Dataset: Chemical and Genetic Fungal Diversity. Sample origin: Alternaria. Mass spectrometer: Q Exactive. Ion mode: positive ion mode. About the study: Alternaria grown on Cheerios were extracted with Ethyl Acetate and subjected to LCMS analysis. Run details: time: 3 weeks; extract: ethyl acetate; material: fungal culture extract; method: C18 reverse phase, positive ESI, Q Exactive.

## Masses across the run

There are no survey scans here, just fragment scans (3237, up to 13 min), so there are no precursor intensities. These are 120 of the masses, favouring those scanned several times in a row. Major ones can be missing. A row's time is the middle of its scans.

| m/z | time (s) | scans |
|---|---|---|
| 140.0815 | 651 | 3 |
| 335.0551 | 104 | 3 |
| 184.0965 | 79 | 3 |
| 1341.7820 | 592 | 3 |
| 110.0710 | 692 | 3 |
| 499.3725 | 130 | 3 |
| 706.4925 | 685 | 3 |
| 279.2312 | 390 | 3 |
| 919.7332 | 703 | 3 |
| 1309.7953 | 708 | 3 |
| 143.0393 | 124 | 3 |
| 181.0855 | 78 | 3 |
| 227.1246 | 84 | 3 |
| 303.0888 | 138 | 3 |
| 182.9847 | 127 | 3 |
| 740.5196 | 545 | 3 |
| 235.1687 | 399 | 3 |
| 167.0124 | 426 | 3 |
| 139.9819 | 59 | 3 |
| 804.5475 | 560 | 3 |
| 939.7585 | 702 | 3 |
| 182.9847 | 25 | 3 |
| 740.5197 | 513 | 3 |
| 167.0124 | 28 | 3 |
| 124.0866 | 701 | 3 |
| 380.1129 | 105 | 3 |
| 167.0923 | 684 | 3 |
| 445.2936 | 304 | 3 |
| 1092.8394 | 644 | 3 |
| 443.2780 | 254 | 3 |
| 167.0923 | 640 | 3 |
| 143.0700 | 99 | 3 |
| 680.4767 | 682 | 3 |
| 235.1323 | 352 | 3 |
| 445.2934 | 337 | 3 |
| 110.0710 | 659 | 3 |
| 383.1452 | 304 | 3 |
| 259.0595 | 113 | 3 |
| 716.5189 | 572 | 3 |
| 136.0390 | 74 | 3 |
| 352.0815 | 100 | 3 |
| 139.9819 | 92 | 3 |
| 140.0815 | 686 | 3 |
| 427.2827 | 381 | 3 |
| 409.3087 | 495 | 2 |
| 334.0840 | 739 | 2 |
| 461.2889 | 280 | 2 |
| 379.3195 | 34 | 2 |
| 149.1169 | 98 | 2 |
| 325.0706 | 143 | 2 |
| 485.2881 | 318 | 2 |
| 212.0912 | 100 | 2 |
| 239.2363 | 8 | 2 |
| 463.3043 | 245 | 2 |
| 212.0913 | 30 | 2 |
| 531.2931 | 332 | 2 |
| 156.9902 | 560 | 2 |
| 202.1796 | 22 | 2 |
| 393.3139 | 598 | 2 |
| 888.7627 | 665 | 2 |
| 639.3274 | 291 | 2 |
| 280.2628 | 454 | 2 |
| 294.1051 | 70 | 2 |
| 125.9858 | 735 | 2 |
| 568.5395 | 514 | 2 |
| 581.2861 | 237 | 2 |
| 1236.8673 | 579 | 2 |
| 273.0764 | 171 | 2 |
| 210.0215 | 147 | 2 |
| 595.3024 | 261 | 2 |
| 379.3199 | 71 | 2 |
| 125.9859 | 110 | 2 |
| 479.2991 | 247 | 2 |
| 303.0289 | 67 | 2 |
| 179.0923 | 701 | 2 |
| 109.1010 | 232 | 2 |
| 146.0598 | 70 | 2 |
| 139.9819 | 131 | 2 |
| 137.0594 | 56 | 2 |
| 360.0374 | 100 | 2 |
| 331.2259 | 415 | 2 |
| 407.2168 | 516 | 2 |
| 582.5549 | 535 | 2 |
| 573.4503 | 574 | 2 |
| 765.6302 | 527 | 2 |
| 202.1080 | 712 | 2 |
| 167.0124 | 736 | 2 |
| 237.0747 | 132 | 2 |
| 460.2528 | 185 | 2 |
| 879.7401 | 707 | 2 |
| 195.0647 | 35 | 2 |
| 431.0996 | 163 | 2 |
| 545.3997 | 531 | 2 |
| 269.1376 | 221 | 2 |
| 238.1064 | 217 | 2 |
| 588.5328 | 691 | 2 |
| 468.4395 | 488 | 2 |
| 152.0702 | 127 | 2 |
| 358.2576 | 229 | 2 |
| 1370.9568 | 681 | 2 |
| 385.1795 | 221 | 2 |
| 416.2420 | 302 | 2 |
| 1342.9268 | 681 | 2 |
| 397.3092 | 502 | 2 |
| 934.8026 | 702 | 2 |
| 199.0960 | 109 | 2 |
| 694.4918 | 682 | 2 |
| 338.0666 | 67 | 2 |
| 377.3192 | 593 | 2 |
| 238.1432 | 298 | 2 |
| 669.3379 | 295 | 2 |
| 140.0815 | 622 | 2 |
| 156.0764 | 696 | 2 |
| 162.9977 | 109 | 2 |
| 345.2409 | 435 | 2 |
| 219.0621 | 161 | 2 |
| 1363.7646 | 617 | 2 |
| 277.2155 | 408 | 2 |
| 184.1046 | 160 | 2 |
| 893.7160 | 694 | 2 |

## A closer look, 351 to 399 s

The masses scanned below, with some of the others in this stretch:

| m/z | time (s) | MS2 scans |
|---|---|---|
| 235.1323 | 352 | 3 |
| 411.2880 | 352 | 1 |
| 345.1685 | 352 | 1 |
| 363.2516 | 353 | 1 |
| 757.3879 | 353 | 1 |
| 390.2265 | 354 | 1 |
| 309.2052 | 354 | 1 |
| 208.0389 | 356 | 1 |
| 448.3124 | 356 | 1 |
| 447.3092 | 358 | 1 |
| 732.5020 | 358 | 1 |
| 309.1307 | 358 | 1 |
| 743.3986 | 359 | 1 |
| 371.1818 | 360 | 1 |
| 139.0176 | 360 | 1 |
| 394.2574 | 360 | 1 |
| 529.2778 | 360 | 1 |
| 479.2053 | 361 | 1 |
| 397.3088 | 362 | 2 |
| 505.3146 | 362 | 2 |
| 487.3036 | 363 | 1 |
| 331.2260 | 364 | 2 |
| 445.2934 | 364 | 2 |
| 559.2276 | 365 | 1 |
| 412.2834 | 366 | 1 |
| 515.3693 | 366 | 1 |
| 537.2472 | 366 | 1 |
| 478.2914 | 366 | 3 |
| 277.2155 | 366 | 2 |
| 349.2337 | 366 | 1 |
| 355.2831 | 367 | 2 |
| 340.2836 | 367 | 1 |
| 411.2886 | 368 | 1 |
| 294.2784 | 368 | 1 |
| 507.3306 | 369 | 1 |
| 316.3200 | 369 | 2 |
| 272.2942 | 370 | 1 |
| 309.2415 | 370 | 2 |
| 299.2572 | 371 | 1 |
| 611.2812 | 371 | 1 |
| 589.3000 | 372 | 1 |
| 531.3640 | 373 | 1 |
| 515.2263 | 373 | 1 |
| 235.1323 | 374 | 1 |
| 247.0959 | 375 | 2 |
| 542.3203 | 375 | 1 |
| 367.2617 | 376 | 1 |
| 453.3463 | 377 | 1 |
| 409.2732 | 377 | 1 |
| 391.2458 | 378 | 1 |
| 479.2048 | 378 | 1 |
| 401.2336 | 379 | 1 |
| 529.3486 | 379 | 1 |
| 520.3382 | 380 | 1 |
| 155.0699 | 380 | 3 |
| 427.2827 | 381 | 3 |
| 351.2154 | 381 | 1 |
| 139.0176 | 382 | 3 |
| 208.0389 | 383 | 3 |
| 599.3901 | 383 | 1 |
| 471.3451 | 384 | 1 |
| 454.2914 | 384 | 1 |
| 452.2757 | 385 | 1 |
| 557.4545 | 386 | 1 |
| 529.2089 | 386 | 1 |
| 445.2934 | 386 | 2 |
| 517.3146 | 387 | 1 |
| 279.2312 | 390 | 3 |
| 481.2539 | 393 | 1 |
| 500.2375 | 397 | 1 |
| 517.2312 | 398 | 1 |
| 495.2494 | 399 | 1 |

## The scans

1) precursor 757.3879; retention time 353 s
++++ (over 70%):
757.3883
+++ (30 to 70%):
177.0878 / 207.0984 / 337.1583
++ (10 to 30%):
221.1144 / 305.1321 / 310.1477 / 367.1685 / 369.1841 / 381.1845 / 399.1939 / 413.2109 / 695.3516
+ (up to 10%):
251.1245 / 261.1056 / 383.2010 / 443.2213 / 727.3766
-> Losses from the precursor: CH2O to 727.3766.

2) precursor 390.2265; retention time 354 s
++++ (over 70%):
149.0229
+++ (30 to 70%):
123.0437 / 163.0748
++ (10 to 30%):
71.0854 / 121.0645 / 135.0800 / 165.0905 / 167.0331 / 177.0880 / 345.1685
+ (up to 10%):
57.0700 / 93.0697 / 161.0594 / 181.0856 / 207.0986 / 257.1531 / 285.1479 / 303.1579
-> Likely formula C22H28O5 ([M+NH4]+, ion C22H32NO5+). Confidence 0.76.
Assigned peaks:
  345.1685 = C20H25O5+
  303.1579 = C18H23O4+
  285.1479 = C18H21O3+
  257.1531 = C17H21O2+
  181.0856 = C10H13O3+
  167.0331 = C8H7O4+
  165.0905 = C10H13O2+
  163.0748 = C10H11O2+
  161.0594 = C10H9O2+
  149.0229 = C8H5O3+
  135.0800 = C9H11O+
  123.0437 = C7H7O2+
  121.0645 = C8H9O+
  93.0697 = C7H9+
  71.0854 = C5H11+
  57.0700 = C4H9+

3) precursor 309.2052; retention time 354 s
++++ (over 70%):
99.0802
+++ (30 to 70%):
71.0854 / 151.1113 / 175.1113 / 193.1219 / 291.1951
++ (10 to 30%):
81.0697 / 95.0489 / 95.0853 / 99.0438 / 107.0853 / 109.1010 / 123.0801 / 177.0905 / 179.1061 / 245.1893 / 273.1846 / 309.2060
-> Tentatively the lipid FA 18:4;O2 (C18H28O4, [M+H]+). Confidence 0.67.
Assigned peaks:
  309.2060 = precursor
  291.1951 = C18H27O3+
  273.1846 = C18H25O2+
  245.1893 = C17H25O+
  193.1219 = C12H17O2+
  179.1061 = C11H15O2+
  177.0905 = C11H13O2+
  175.1113 = C12H15O+
  151.1113 = C10H15O+
  123.0801 = C8H11O+
  109.1010 = C8H13+
  107.0853 = C8H11+
  99.0802 = C6H11O+
  99.0438 = C5H7O2+
  95.0853 = C7H11+
  95.0489 = C6H7O+
  81.0697 = C6H9+
  71.0854 = C5H11+

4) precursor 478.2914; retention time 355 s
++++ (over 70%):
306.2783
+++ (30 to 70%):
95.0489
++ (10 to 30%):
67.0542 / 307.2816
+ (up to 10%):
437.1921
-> Tentatively GP-NAE 18:2, CCCCCC=CCC=CCCCCCCCC(=O)NCCOP(=O)(O)OCC(O)CO or a related isomer (C23H44NO7P, [M+H]+). Confidence 0.64. Class: Glycerophospholipids.
Assigned peaks:
  306.2783 = C20H36NO+
  95.0489 = C6H7O+
  67.0542 = C5H7+

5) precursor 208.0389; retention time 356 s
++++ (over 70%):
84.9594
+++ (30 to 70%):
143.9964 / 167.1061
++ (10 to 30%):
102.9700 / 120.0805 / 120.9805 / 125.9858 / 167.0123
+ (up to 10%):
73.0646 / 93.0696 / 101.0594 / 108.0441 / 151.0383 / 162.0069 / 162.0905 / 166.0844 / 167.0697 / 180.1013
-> Likely inorganic or metal-containing ion. This scan alone may not settle the call. Confidence 0.78.

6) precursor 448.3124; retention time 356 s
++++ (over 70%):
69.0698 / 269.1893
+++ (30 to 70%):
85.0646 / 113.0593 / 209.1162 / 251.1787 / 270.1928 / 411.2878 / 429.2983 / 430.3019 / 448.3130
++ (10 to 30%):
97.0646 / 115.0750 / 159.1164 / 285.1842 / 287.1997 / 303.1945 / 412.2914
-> Composition C27H43O5+; not identified further. What was isolated is the M+1 isotope of that ion. Confidence 0.97.

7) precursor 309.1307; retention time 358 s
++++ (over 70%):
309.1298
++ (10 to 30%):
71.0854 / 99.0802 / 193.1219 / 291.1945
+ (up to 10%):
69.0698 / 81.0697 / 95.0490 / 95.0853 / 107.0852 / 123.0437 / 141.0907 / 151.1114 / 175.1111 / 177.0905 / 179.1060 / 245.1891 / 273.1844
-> Best ion formula, uncertain: C14H22NaO6+. Another ion of the same compound would help confirm this. Confidence 0.50.
Assigned peaks:
  309.1298 = precursor
  193.1219 = C12H17O2+
  179.1060 = C11H15O2+
  177.0905 = C11H13O2+
  175.1111 = C12H15O+
  151.1114 = C10H15O+
  141.0907 = C8H13O2+
  123.0437 = C7H7O2+
  107.0852 = C8H11+
  99.0802 = C6H11O+
  95.0853 = C7H11+
  95.0490 = C6H7O+
  81.0697 = C6H9+
  71.0854 = C5H11+
  69.0698 = C5H9+

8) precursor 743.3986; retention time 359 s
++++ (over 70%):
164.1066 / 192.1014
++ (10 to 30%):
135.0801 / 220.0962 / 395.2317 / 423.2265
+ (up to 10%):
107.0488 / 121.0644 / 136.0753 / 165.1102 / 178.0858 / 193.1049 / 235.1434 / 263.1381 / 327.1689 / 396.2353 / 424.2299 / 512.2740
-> Best ion formula, uncertain: C42H55N4O8+. Confidence 0.78.
Assigned peaks:
  512.2740 = C28H38N3O6+
  423.2265 = C25H31N2O4+
  395.2317 = C24H31N2O3+
  263.1381 = C14H19N2O3+
  235.1434 = C13H19N2O2+
  220.0962 = C12H14NO3+
  192.1014 = C11H14NO2+
  164.1066 = C10H14NO+
  136.0753 = C8H10NO+
  135.0801 = C9H11O+
  107.0488 = C7H7O+

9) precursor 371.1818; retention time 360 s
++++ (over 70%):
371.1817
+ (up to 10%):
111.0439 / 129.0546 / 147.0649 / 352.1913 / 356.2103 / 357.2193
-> Likely formula C20H28O5 ([M+Na]+, ion C20H28NaO5+). This scan alone may not settle the call. Confidence 0.84.
Assigned peaks:
  371.1817 = precursor
  147.0649 = C6H11O4+
  129.0546 = C6H9O3+
  111.0439 = C6H7O2+

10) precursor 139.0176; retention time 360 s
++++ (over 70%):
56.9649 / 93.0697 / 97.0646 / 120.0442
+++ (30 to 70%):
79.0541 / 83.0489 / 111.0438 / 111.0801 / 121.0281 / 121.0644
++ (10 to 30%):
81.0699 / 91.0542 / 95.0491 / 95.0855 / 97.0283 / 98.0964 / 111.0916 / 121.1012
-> No confident match or formula.

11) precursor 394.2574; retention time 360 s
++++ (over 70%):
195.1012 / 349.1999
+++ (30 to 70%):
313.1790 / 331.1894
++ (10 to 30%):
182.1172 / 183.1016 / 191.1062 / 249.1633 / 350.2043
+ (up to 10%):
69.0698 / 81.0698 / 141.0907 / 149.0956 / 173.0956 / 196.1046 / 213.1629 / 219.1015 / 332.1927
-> Best ion formula, uncertain: C22H36NO5+. Confidence 0.84.
Assigned peaks:
  349.1999 = C20H29O5+
  331.1894 = C20H27O4+
  313.1790 = C20H25O3+
  249.1633 = C19H21+
  219.1015 = C13H15O3+
  213.1629 = C16H21+
  195.1012 = C11H15O3+
  191.1062 = C12H15O2+
  183.1016 = C10H15O3+
  182.1172 = C10H16NO2+
  173.0956 = C12H13O+
  149.0956 = C10H13O+
  141.0907 = C8H13O2+
  81.0698 = C6H9+
  69.0698 = C5H9+

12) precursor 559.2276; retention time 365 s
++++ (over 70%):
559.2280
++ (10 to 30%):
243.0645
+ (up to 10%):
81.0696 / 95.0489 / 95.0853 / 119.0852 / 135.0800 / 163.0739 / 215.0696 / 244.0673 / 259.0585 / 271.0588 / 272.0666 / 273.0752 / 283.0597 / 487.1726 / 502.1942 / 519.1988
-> Best ion formula, uncertain: C28H35N2O10+. Another ion of the same compound would help confirm this. Confidence 0.58.
Assigned peaks:
  559.2280 = precursor
  502.1942 = C25H30N2O9+•
  283.0597 = C16H11O5+
  273.0752 = C15H13O5+
  272.0666 = C15H12O5+•
  271.0588 = C15H11O5+
  259.0585 = C14H11O5+
  243.0645 = C14H11O4+
  215.0696 = C13H11O3+
  119.0852 = C9H11+
  95.0489 = C6H7O+

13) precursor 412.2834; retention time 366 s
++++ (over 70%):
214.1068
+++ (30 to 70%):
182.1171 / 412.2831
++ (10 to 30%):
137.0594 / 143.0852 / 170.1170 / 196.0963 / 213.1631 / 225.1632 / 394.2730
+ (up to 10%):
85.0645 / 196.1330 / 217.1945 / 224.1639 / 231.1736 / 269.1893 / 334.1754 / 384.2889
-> Composition C26H38NO3+; not identified further. Confidence 0.99. Class: Prenol lipids.
Assigned peaks:
  412.2831 = precursor
  394.2730 = C26H36NO2+
  384.2889 = C25H38NO2+
  269.1893 = C19H25O+
  231.1736 = C16H23O+
  225.1632 = C17H21+
  224.1639 = C13H22NO2+
  217.1945 = C16H25+
  213.1631 = C16H21+
  196.1330 = C11H18NO2+
  196.0963 = C10H14NO3+
  182.1171 = C10H16NO2+
  170.1170 = C9H16NO2+
  143.0852 = C11H11+
  137.0594 = C8H9O2+
  85.0645 = C5H9O+

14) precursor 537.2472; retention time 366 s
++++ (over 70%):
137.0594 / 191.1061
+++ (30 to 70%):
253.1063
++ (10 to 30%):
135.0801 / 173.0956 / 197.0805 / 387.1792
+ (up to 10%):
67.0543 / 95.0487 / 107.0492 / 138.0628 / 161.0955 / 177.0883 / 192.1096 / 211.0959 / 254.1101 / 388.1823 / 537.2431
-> Likely formula C31H36O8 ([M+H]+, ion C31H37O8+). Confidence 0.77.
Assigned peaks:
  537.2431 = precursor
  387.1792 = C22H27O6+
  253.1063 = C13H17O5+
  197.0805 = C10H13O4+
  191.1061 = C12H15O2+
  173.0956 = C12H13O+
  161.0955 = C11H13O+
  137.0594 = C8H9O2+
  135.0801 = C9H11O+
  95.0487 = C6H7O+

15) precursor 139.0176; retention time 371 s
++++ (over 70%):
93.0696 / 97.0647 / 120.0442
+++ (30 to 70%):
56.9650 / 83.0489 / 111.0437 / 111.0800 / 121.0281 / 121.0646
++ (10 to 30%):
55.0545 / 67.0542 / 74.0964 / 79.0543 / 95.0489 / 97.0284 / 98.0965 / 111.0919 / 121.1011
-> Reads as calcium adduct ion (CaC4H7N2O+). This scan alone may not settle the call. Confidence 0.77.

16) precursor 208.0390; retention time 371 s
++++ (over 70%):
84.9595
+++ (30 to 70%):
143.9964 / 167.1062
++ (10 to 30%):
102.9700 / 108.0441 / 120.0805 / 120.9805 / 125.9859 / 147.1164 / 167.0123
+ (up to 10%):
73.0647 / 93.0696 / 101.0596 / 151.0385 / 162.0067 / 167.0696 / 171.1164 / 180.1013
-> Reads as calcium adduct ion (CaC7H10N3O2+). Confidence 0.53.

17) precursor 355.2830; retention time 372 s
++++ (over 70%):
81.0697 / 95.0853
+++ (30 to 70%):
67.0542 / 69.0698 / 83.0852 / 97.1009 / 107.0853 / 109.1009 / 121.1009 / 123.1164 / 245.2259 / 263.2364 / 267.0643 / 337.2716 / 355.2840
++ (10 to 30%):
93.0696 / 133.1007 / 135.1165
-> Likely formula C21H38O4 ([M+H]+, ion C21H39O4+). Confidence 0.96.
Assigned peaks:
  355.2840 = precursor
  263.2364 = C18H31O+
  245.2259 = C18H29+
  135.1165 = C10H15+
  133.1007 = C10H13+
  123.1164 = C9H15+
  121.1009 = C9H13+
  109.1009 = C8H13+
  107.0853 = C8H11+
  97.1009 = C7H13+
  95.0853 = C7H11+
  93.0696 = C7H9+
  83.0852 = C6H11+
  81.0697 = C6H9+
  69.0698 = C5H9+
  67.0542 = C5H7+

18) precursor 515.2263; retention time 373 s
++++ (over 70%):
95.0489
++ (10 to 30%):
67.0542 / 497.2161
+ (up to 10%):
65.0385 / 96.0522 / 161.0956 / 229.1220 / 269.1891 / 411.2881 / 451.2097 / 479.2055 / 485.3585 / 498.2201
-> Composition C28H35O9+; not identified further. Confidence 1.00.
Assigned peaks:
  497.2161 = C28H33O8+
  95.0489 = C6H7O+
  67.0542 = C5H7+

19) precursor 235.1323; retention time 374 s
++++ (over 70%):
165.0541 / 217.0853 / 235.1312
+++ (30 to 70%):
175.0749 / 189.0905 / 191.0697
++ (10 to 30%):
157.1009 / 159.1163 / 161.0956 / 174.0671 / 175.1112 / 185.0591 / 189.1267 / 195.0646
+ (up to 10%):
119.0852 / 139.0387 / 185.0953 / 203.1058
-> Composition C14H19O3+; not identified further. Confidence 0.99.
Assigned peaks:
  235.1312 = precursor
  203.1058 = C13H15O2+
  191.0697 = C11H11O3+
  189.1267 = C13H17O+
  189.0905 = C12H13O2+
  185.0953 = C13H13O+
  175.1112 = C12H15O+
  175.0749 = C11H11O2+
  174.0671 = C11H10O2+•
  165.0541 = C9H9O3+
  161.0956 = C11H13O+
  159.1163 = C12H15+
  157.1009 = C12H13+
  139.0387 = C7H7O3+
  119.0852 = C9H11+

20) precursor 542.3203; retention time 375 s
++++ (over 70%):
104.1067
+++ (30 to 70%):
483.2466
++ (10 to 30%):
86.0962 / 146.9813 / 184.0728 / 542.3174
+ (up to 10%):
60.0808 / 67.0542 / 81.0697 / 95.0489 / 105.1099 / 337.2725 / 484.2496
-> Likely formula C26H50NO7P ([M+Na]+, ion C26H50NNaO7P+). Confidence 0.97. Class: Glycerophospholipids.
Assigned peaks:
  542.3174 = precursor
  483.2466 = C23H41NaO7P+
  337.2725 = C21H37O3+
  146.9813 = C2H5NaO4P+
  104.1067 = C5H14NO+
  86.0962 = C5H12N+

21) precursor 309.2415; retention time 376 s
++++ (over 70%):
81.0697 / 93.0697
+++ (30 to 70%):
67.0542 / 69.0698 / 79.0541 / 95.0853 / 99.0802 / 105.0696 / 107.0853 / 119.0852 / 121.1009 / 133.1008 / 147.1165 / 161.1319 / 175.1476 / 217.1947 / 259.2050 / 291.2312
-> Tentatively the lipid FA 18:3;O methyl ester (C19H32O3, [M+H]+). Confidence 0.55.
Assigned peaks:
  291.2312 = C19H31O2+
  259.2050 = C18H27O+
  217.1947 = C16H25+
  175.1476 = C13H19+
  161.1319 = C12H17+
  147.1165 = C11H15+
  133.1008 = C10H13+
  121.1009 = C9H13+
  119.0852 = C9H11+
  107.0853 = C8H11+
  105.0696 = C8H9+
  99.0802 = C6H11O+
  95.0853 = C7H11+
  93.0697 = C7H9+
  81.0697 = C6H9+
  79.0541 = C6H7+
  69.0698 = C5H9+
  67.0542 = C5H7+

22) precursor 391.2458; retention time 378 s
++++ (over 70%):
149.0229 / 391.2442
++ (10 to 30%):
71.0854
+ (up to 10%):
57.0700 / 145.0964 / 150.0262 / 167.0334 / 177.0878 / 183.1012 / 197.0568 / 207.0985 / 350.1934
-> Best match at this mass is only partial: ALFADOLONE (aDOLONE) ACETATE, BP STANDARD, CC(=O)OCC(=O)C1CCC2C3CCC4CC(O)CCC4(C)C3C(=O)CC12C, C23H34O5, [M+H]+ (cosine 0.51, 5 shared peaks). By mass alone: 71.0854 C5H11+, 57.0700 C4H9+.

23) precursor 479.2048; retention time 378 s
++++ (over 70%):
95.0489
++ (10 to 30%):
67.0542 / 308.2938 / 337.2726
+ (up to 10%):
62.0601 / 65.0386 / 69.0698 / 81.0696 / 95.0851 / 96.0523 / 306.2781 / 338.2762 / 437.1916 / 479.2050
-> Composition C28H31O7+; not identified further. Confidence 1.00.
Assigned peaks:
  479.2050 = precursor
  95.0489 = C6H7O+
  67.0542 = C5H7+

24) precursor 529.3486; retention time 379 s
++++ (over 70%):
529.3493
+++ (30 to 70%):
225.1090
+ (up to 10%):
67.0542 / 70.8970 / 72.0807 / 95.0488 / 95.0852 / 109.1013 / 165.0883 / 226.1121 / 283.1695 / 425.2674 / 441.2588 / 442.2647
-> Likely formula C30H50O6 ([M+Na]+, ion C30H50NaO6+). Confidence 0.93.
Assigned peaks:
  529.3493 = precursor
  283.1695 = C19H23O2+
  225.1090 = C10H18NaO4+
  165.0883 = C8H14NaO2+
  95.0488 = C6H7O+

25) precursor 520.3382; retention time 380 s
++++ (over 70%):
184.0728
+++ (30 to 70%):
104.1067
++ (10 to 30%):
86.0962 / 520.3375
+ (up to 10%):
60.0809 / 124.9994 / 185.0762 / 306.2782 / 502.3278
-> Elutes with scan 20, and the two masses fit one molecule, C26H50NO7P, as [M+Na]+ there and [M+H]+ here. Lipid: LPC 18:2 (C26H50NO7P, [M+H]+). The chain is known only by its carbons and double bonds.
Assigned peaks:
  520.3375 = precursor
  502.3278 = C26H49NO6P+
  184.0728 = C5H15NO4P+
  124.9994 = C2H6O4P+
  104.1067 = C5H14NO+
  86.0962 = C5H12N+
  60.0809 = C3H10N+

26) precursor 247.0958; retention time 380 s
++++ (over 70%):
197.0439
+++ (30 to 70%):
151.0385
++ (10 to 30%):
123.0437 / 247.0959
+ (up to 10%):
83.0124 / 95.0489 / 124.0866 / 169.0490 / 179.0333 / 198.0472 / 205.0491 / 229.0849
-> Likely formula C14H14O4 ([M+H]+, ion C14H15O4+). Some main peaks are unassigned, so the spectrum may be mixed.

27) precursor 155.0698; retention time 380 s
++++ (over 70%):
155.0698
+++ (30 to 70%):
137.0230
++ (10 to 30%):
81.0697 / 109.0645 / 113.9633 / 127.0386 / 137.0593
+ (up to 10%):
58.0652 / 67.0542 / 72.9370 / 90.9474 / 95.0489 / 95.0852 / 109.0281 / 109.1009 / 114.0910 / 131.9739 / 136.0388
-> Likely formula C8H10O3 ([M+H]+, ion C8H11O3+). Confidence 0.74.
Assigned peaks:
  155.0698 = precursor
  137.0593 = C8H9O2+
  127.0386 = C6H7O3+
  109.0645 = C7H9O+
  109.0281 = C6H5O2+
  95.0489 = C6H7O+
  81.0697 = C6H9+
  67.0542 = C5H7+

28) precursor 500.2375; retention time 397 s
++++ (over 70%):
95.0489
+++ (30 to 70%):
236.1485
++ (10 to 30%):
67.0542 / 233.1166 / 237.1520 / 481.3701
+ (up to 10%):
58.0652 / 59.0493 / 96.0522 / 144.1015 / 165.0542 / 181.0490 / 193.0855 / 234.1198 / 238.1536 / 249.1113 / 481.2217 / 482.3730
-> Best ion formula, uncertain: C26H34N3O7+. Confidence 0.79.
Assigned peaks:
  249.1113 = C14H17O4+
  236.1485 = C10H22NO5+
  233.1166 = C14H17O3+
  144.1015 = C7H14NO2+
  95.0489 = C6H7O+
  67.0542 = C5H7+
  58.0652 = C3H8N+

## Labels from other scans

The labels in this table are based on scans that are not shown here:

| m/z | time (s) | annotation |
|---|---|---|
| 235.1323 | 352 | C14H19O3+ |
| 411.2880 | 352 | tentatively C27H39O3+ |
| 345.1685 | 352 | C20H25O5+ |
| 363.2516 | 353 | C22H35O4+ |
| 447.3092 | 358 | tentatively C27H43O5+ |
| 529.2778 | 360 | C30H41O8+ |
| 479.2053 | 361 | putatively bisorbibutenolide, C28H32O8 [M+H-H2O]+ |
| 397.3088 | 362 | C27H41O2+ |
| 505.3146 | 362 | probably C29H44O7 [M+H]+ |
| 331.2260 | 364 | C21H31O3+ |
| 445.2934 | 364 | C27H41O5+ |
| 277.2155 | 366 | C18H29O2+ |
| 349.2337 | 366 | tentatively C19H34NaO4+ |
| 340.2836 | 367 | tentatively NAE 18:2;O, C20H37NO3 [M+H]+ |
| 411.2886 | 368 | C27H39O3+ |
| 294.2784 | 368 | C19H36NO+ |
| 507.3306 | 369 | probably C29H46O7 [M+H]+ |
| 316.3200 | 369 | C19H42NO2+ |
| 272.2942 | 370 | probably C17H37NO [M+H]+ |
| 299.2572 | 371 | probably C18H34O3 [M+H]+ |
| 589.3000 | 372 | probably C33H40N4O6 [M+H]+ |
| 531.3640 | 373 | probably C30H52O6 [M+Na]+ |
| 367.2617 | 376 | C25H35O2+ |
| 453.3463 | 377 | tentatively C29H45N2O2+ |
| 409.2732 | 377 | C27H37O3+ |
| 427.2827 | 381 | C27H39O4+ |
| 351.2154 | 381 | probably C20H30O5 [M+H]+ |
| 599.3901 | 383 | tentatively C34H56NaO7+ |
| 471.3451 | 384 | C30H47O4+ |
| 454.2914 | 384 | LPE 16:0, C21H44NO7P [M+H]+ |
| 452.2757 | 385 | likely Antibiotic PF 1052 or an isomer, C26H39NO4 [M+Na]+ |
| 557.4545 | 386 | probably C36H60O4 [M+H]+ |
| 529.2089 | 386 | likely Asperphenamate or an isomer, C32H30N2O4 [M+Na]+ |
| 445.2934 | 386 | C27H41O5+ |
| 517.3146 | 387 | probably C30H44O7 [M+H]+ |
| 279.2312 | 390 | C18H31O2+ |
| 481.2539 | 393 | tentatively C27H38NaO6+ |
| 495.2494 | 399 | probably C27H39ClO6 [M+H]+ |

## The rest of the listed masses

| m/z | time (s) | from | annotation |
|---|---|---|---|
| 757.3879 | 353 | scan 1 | unknown |
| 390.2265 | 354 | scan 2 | probably C22H28O5 [M+NH4]+ |
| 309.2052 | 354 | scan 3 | tentatively FA 18:4;O2, C18H28O4 [M+H]+ |
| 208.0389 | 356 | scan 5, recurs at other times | probably an inorganic or metal-containing ion (perhaps background, or a peak's tail) |
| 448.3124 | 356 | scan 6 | perhaps an isotope peak of C27H43O5+ |
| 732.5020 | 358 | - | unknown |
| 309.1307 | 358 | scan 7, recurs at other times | tentatively C14H22NaO6+ (perhaps background, or a peak's tail) |
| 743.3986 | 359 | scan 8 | tentatively C42H55N4O8+ |
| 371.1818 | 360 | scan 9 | probably C20H28O5 [M+Na]+ |
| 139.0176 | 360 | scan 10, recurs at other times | unknown (perhaps background, or a peak's tail) |
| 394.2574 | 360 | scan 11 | tentatively C22H36NO5+ |
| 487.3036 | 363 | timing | probably [M+H-H2O]+ of the molecule that gives 505.3146 (C29H44O7) |
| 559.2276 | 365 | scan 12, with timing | tentatively C28H35N2O10+, though it may just be [M+Na]+ of the molecule that gives 537.2472 (C31H36O8) |
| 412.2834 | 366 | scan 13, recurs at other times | C26H38NO3+ (perhaps background, or a peak's tail) |
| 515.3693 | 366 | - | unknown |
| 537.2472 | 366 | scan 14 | probably C31H36O8 [M+H]+ |
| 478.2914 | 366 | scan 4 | tentatively GP-NAE 18:2 or an isomer, C23H44NO7P [M+H]+ |
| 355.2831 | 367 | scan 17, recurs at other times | probably C21H38O4 [M+H]+ (perhaps background, or a peak's tail) |
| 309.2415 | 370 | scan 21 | tentatively FA 18:3;O methyl ester, C19H32O3 [M+H]+ |
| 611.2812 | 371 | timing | probably [M+Na]+ of the molecule that gives 589.3000 (C33H40N4O6) |
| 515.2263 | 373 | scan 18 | C28H35O9+ |
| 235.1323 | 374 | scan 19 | C14H19O3+ |
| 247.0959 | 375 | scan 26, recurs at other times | probably C14H14O4 [M+H]+ (the spectrum may be mixed) (perhaps background, or a peak's tail) |
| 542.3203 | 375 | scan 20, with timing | probably [M+Na]+ of the molecule that gives 520.3382 (LPC 18:2) |
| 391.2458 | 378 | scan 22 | unknown |
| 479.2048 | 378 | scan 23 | C28H31O7+ |
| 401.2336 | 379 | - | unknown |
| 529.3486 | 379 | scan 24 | probably C30H50O6 [M+Na]+ |
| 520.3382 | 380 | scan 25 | LPC 18:2, C26H50NO7P [M+H]+ |
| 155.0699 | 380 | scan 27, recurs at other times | probably C8H10O3 [M+H]+ (perhaps background, or a peak's tail) |
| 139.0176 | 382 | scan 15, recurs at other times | probably a calcium adduct ion (perhaps background, or a peak's tail) |
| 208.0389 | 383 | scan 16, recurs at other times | probably a calcium adduct ion (perhaps background, or a peak's tail) |
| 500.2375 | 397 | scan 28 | tentatively C26H34N3O7+ |
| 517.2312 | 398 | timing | probably [M+Na]+ of the molecule that gives 495.2494 (C27H39ClO6) |

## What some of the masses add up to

- At 362 s, 2 masses probably come from one molecule, C29H44O7: 505.3146 [M+H]+ and 487.3036 [M+H-H2O]+.
- At 372 s, 2 masses probably come from one molecule, C33H40N4O6: 589.3000 [M+H]+ and 611.2812 [M+Na]+.
- At 380 s, 2 masses probably come from one molecule, LPC 18:2 (C26H50NO7P): 520.3382 [M+H]+ and 542.3203 [M+Na]+.
- At 399 s, 2 masses probably come from one molecule, C27H39ClO6: 495.2494 [M+H]+ and 517.2312 [M+Na]+.